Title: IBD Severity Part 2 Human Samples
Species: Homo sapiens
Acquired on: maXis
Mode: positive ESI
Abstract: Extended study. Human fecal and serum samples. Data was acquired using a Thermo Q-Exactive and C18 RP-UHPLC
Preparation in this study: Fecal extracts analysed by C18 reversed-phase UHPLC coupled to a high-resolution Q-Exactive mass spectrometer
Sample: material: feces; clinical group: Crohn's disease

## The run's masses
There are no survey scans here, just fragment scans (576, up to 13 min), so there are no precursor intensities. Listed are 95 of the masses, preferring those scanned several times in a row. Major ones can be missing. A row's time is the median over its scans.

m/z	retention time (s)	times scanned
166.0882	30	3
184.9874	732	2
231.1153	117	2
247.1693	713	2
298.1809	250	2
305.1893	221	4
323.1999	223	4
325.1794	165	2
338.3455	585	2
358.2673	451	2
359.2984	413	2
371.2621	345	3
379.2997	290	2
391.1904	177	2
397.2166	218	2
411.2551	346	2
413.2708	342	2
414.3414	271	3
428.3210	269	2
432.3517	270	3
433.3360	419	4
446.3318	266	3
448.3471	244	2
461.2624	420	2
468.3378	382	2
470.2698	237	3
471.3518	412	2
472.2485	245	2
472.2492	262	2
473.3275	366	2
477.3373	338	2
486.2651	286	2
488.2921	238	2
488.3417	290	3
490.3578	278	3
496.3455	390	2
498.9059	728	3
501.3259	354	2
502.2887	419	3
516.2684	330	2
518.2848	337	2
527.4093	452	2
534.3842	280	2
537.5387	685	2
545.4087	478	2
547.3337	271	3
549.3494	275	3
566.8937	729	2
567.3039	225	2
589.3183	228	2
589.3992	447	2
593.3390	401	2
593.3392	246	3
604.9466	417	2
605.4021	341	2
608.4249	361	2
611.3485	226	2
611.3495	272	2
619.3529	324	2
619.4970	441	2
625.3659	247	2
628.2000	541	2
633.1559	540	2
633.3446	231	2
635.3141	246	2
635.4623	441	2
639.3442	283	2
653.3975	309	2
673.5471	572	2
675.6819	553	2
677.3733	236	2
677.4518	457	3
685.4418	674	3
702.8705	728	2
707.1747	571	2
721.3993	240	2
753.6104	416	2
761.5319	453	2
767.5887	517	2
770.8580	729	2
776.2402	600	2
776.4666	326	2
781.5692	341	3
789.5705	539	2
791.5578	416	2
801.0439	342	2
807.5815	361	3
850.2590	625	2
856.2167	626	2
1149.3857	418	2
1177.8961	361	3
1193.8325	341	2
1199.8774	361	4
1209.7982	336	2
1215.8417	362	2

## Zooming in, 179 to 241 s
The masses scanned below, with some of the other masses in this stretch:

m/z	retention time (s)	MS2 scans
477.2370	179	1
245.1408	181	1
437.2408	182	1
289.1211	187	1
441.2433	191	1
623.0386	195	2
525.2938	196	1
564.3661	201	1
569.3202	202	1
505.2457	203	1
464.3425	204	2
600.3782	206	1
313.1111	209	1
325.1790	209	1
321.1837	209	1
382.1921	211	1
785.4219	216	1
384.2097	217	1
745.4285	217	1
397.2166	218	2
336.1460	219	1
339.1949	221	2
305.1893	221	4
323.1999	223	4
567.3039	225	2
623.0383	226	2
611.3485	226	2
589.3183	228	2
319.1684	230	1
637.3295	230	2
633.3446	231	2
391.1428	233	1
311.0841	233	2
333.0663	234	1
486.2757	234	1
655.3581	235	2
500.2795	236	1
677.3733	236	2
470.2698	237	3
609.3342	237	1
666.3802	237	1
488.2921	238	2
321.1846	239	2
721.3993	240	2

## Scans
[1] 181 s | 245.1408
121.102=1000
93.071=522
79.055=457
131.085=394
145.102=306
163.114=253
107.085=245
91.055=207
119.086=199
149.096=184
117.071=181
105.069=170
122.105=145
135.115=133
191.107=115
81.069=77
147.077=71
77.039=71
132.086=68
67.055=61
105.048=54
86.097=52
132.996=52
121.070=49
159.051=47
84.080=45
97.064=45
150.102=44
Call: Best ion formula, uncertain: C12H21O5+. (p = 0.76).
Fragment ions:
- 191.107 C12H15O2+
- 149.096 C10H13O+
- 145.102 C11H13+
- 135.115 C10H15+
- 131.085 C10H11+
- 121.102 C9H13+
- 119.086 C9H11+
- 117.071 C9H9+
- 107.085 C8H11+
- 105.069 C8H9+
- 97.064 C6H9O+
- 93.071 C7H9+
- 91.055 C7H7+
- 81.069 C6H9+
- 79.055 C6H7+
- 77.039 C6H5+
- 67.055 C5H7+

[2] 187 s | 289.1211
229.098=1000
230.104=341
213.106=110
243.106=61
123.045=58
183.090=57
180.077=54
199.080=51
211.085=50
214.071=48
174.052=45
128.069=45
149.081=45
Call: Composition C15H17N2O4+; not identified further. A better scan would help confirm this. (p = 0.92).
Fragment ions:
- 229.098 C13H13N2O2+
- 211.085 C13H11N2O+
- 183.090 C12H11N2+
- 174.052 C10H8NO2+
- 128.069 C6H10NO2+
- 123.045 C7H7O2+

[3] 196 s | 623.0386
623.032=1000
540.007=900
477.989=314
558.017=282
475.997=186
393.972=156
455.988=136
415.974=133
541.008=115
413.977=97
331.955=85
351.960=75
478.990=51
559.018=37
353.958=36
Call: Likely inorganic or metal-containing ion. A better scan would help confirm this. (p = 0.76)

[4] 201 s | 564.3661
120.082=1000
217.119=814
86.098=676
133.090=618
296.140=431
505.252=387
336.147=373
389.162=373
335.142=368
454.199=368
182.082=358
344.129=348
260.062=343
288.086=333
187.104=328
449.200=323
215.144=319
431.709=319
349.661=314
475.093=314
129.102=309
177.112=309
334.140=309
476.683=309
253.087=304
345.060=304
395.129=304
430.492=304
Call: Best ion formula, uncertain: C24H54NO13+. A better scan would help confirm this. Some main peaks are unassigned, so the spectrum may be mixed.

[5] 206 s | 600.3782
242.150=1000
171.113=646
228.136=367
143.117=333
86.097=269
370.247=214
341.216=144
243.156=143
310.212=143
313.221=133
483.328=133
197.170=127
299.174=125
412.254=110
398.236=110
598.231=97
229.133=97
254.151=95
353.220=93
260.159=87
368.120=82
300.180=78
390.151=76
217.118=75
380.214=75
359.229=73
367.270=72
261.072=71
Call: Ion C27H50N7O8+, likely [M+H]+ of C27H49N7O8; structure open. A better scan would help confirm this. (p = 0.87).
Fragment ions:
- 483.328 C23H43N6O5+
- 353.220 C17H29N4O4+
- 229.133 C14H17N2O+
- 228.136 C15H18NO+
- 171.113 C8H15N2O2+
- 143.117 C7H15N2O+
- 86.097 C5H12N+

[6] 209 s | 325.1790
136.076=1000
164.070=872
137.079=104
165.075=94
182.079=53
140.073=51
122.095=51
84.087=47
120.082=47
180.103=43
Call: Best ion formula, uncertain: C16H25N2O5+. The call may need more than this one scan. (p = 0.52).
Fragment ions:
- 182.079 C9H12NO3+
- 180.103 C10H14NO2+
- 164.070 C9H10NO2+
- 136.076 C8H10NO+
- 122.095 C8H12N+
- 120.082 C8H10N+

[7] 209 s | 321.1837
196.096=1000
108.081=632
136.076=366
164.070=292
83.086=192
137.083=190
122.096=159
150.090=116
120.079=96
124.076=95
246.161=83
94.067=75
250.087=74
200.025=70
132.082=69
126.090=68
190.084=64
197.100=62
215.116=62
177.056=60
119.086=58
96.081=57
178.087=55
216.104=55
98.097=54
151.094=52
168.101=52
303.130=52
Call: Best ion formula, uncertain: C17H25N2O4+. This ion alone may not settle the call. (p = 0.51).
Fragment ions:
- 215.116 C13H15N2O+
- 196.096 C10H14NO3+
- 190.084 C11H12NO2+
- 178.087 C10H12NO2+
- 168.101 C9H14NO2+
- 164.070 C9H10NO2+
- 150.090 C9H12NO+
- 136.076 C8H10NO+
- 126.090 C7H12NO+
- 124.076 C7H10NO+
- 122.096 C8H12N+
- 120.079 C8H10N+
- 119.086 C9H11+
- 108.081 C7H10N+
- 98.097 C6H12N+
- 96.081 C6H10N+
- 94.067 C6H8N+
- 83.086 C6H11+

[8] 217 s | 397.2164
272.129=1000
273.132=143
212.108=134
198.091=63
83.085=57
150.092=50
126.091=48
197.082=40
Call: Composition C23H29N2O4+; not identified further. (p = 0.97).
Fragment ions:
- 272.129 C16H18NO3+
- 212.108 C14H14NO+
- 198.091 C13H12NO+
- 150.092 C9H12NO+
- 126.091 C7H12NO+
- 83.085 C6H11+

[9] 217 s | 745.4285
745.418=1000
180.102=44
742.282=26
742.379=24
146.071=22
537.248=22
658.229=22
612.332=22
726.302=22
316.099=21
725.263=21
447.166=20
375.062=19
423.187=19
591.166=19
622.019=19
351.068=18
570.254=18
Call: Best ion formula, uncertain: C32H66NaO17+. This ion alone may not settle the call.

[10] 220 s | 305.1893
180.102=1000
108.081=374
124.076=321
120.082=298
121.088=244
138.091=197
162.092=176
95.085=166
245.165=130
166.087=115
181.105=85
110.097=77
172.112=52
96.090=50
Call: Best ion formula, uncertain: C17H25N2O3+. (p = 0.66).
Fragment ions:
- 245.165 C15H21N2O+
- 180.102 C10H14NO2+
- 172.112 C12H14N+
- 166.087 C9H12NO2+
- 162.092 C10H12NO+
- 138.091 C8H12NO+
- 124.076 C7H10NO+
- 120.082 C8H10N+
- 110.097 C7H12N+
- 108.081 C7H10N+
- 95.085 C7H11+

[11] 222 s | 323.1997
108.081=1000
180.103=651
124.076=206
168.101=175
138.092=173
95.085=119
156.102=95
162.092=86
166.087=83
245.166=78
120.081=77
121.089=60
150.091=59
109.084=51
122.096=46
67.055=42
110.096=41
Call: Best ion formula, uncertain: C17H27N2O4+. (p = 0.64).
Fragment ions:
- 245.166 C15H21N2O+
- 180.103 C10H14NO2+
- 168.101 C9H14NO2+
- 166.087 C9H12NO2+
- 162.092 C10H12NO+
- 156.102 C8H14NO2+
- 150.091 C9H12NO+
- 138.092 C8H12NO+
- 124.076 C7H10NO+
- 122.096 C8H12N+
- 120.081 C8H10N+
- 110.096 C7H12N+
- 108.081 C7H10N+
- 95.085 C7H11+
- 67.055 C5H7+

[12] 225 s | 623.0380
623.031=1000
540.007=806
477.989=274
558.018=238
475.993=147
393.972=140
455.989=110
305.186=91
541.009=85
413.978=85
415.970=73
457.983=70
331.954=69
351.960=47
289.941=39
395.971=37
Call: Likely inorganic or metal-containing ion. A better scan would help confirm this. (p = 0.75)

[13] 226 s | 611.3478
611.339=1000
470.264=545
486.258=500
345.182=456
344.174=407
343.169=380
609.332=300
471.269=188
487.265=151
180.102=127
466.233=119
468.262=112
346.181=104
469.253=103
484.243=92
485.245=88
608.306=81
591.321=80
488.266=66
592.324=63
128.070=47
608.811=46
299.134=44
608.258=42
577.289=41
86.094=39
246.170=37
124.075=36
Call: Ion C33H47N4O7+, likely [M+H]+ of C33H46N4O7; structure open. A better scan would help confirm this. (p = 0.80).
Fragment ions:
- 487.265 C28H39O7+
- 485.245 C30H33N2O4+
- 469.253 C28H37O6+
- 468.262 C30H34N3O2+
- 344.174 C22H22N3O+
- 343.169 C24H23O2+
- 246.170 C12H24NO4+
- 180.102 C10H14NO2+
- 128.070 C6H10NO2+
- 124.075 C7H10NO+
- 86.094 C5H12N+

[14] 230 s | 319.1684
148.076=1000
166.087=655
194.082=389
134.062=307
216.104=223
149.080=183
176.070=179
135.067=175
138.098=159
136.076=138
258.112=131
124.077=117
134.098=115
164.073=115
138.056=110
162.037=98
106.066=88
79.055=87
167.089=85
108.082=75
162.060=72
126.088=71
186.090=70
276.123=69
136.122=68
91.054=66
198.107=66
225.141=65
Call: Ion C17H23N2O4+, likely [M+H]+ of C17H22N2O4; structure open. A better scan would help confirm this. (p = 0.78).
Fragment ions:
- 276.123 C15H18NO4+
- 258.112 C15H16NO3+
- 194.082 C10H12NO3+
- 186.090 C12H12NO+
- 176.070 C10H10NO2+
- 166.087 C9H12NO2+
- 148.076 C9H10NO+
- 138.056 C7H8NO2+
- 136.076 C8H10NO+
- 108.082 C7H10N+
- 106.066 C7H8N+
- 91.054 C7H7+
- 79.055 C6H7+

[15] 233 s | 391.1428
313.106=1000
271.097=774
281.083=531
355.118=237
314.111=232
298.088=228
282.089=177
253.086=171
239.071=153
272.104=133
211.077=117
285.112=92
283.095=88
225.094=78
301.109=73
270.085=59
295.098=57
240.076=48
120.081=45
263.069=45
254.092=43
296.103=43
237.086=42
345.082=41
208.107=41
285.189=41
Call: Ion C20H23O8+, likely [M+H]+ of C20H22O8; structure open. (p = 0.82).
Candidates for C20H22O8 [M+H]+, with the chance of each:
- COc1cc(CCC(=O)O)cc(-c2cc(CCC(=O)O)cc(OC)c2O)c1O: 30%
- COc1ccc(-c2c(CCC(=O)O)cc(OC)c(OC)c2OC)c(C(=O)O)c1: 4%
- other: 66%
Fragment ions:
- 355.118 C20H19O6+
- 313.106 C18H17O5+
- 301.109 C17H17O5+
- 295.098 C18H15O4+
- 285.112 C17H17O4+
- 271.097 C16H15O4+
- 263.069 C17H11O3+
- 253.086 C16H13O3+
- 239.071 C15H11O3+
- 225.094 C8H17O7+

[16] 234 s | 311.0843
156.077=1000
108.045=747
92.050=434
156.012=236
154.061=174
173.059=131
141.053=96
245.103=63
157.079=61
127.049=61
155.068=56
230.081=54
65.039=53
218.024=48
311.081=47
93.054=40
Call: Tentatively Sulfadimethoxine, COc1cc(NS(=O)(=O)c2ccc(N)cc2)nc(OC)n1 (C12H14N4O4S, [M+H]+). (p = 0.68). Likely class: Benzene and substituted derivatives. A better scan would help confirm this.
Candidates for C12H14N4O4S [M+H]+, with the chance of each:
- Sulfadimethoxine, COc1cc(NS(=O)(=O)c2ccc(N)cc2)nc(OC)n1: 68%
- Sulfadoxine, COc1ncnc(NS(=O)(=O)c2ccc(N)cc2)c1OC: 7%
- sulphamoprine, COc1cc(OC)nc(NS(=O)(=O)c2ccc(N)cc2)n1: 5%
- other: 20%
Fragment ions:
- 311.081 C12H15N4O4S+ precursor
- 245.103 C12H13N4O2+
- 156.077 C6H10N3O2+
- 156.012 C6H6NO2S+
- 154.061 C6H8N3O2+
- 141.053 C7H9O3+
- 127.049 C5H7N2O2+
- 108.045 C6H6NO+
- 92.050 C6H6N+
- 65.039 C5H5+

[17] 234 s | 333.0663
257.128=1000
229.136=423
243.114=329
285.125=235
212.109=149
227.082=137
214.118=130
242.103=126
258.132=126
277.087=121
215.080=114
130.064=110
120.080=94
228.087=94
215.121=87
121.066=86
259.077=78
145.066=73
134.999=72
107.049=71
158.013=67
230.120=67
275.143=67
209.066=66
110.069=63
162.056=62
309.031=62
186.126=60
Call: Comes out with scan 16, and the two masses fit one molecule, C12H14N4O4S, as [M+H]+ there and [M+Na]+ here. The ion is then C12H14N4NaO4S+.

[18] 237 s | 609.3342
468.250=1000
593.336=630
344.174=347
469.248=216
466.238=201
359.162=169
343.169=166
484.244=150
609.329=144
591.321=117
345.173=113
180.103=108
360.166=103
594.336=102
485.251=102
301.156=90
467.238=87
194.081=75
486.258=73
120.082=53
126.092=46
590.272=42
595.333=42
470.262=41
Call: Ion C33H45N4O7+, likely [M+H]+ of C33H44N4O7; structure open. (p = 0.93).
Candidates for C33H44N4O7 [M+H]+, with the chance of each:
- C=CC1=C(C)C(Cc2[nH]c(Cc3[nH]c(CC4NC(=O)C(C)C4CCO)c(C)c3CCC(=O)O)c(CCC(=O)O)c2C)NC1=O: 15%
- C=CC1=C(C)C(C(O)C2NC(=Cc3[nH]c(CC4NC(=O)C(C)C4CC)c(C)c3CCC(=O)O)C(CCC(=O)O)=C2C)NC1=O (in silico): 3%
- other: 82%
Fragment ions:
- 609.329 C33H45N4O7+ precursor
- 591.321 C33H43N4O6+
- 485.251 C28H37O7+
- 469.248 C30H33N2O3+
- 467.238 C28H35O6+
- 466.238 C31H32NO3+
- 344.174 C22H22N3O+
- 343.169 C24H23O2+
- 194.081 C10H12NO3+
- 180.103 C10H14NO2+
- 126.092 C7H12NO+

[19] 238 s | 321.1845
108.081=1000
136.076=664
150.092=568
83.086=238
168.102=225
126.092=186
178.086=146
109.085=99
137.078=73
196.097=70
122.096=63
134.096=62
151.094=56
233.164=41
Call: Best ion formula, uncertain: C17H25N2O4+. A better scan would help confirm this. (p = 0.56).
Fragment ions:
- 233.164 C14H21N2O+
- 196.097 C10H14NO3+
- 178.086 C10H12NO2+
- 168.102 C9H14NO2+
- 150.092 C9H12NO+
- 136.076 C8H10NO+
- 134.096 C9H12N+
- 126.092 C7H12NO+
- 122.096 C8H12N+
- 108.081 C7H10N+
- 83.086 C6H11+

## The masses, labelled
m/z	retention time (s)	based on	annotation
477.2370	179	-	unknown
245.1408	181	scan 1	tentatively C12H21O5+
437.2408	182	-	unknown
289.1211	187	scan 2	probably C15H17N2O4+
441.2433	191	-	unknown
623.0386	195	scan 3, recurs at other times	probably an inorganic or metal-containing ion (perhaps background, or a peak's tail)
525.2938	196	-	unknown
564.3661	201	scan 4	tentatively C24H54NO13+ (the spectrum may be mixed)
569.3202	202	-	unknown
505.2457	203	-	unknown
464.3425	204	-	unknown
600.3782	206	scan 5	probably C27H49N7O8 [M+H]+
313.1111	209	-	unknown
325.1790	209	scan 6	tentatively C16H25N2O5+
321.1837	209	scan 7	tentatively C17H25N2O4+
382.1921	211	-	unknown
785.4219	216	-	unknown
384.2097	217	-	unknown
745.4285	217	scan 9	tentatively C32H66NaO17+
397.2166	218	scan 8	C23H29N2O4+
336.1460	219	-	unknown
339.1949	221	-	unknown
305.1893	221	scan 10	tentatively C17H25N2O3+
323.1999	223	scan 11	tentatively C17H27N2O4+
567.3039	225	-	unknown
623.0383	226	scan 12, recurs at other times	probably an inorganic or metal-containing ion (perhaps background, or a peak's tail)
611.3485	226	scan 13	probably C33H46N4O7 [M+H]+
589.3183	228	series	probably a PEG-type polymer or detergent, one of a series with steps of C2H4O
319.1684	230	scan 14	probably C17H22N2O4 [M+H]+
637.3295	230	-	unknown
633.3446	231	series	probably a PEG-type polymer or detergent, one of a series with steps of C2H4O
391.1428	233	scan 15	probably C20H22O8 [M+H]+
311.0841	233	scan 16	tentatively Sulfadimethoxine, C12H14N4O4S [M+H]+, often an added standard
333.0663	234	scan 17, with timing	probably [M+Na]+ of the molecule that gives 311.0841 (tentatively Sulfadimethoxine), often an added standard
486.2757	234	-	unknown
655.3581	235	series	probably a PEG-type polymer or detergent, one of a series with steps of C2H4O
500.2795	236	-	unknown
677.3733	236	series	probably a PEG-type polymer or detergent, one of a series with steps of C2H4O
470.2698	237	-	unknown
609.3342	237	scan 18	probably C33H44N4O7 [M+H]+
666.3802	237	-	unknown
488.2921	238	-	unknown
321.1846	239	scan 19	tentatively C17H25N2O4+
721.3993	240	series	probably a PEG-type polymer or detergent, one of a series with steps of C2H4O

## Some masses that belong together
- At 233 s, 2 masses probably come from one molecule, tentatively Sulfadimethoxine (C12H14N4O4S), often an added standard: 311.0841 [M+H]+ and 333.0663 [M+Na]+.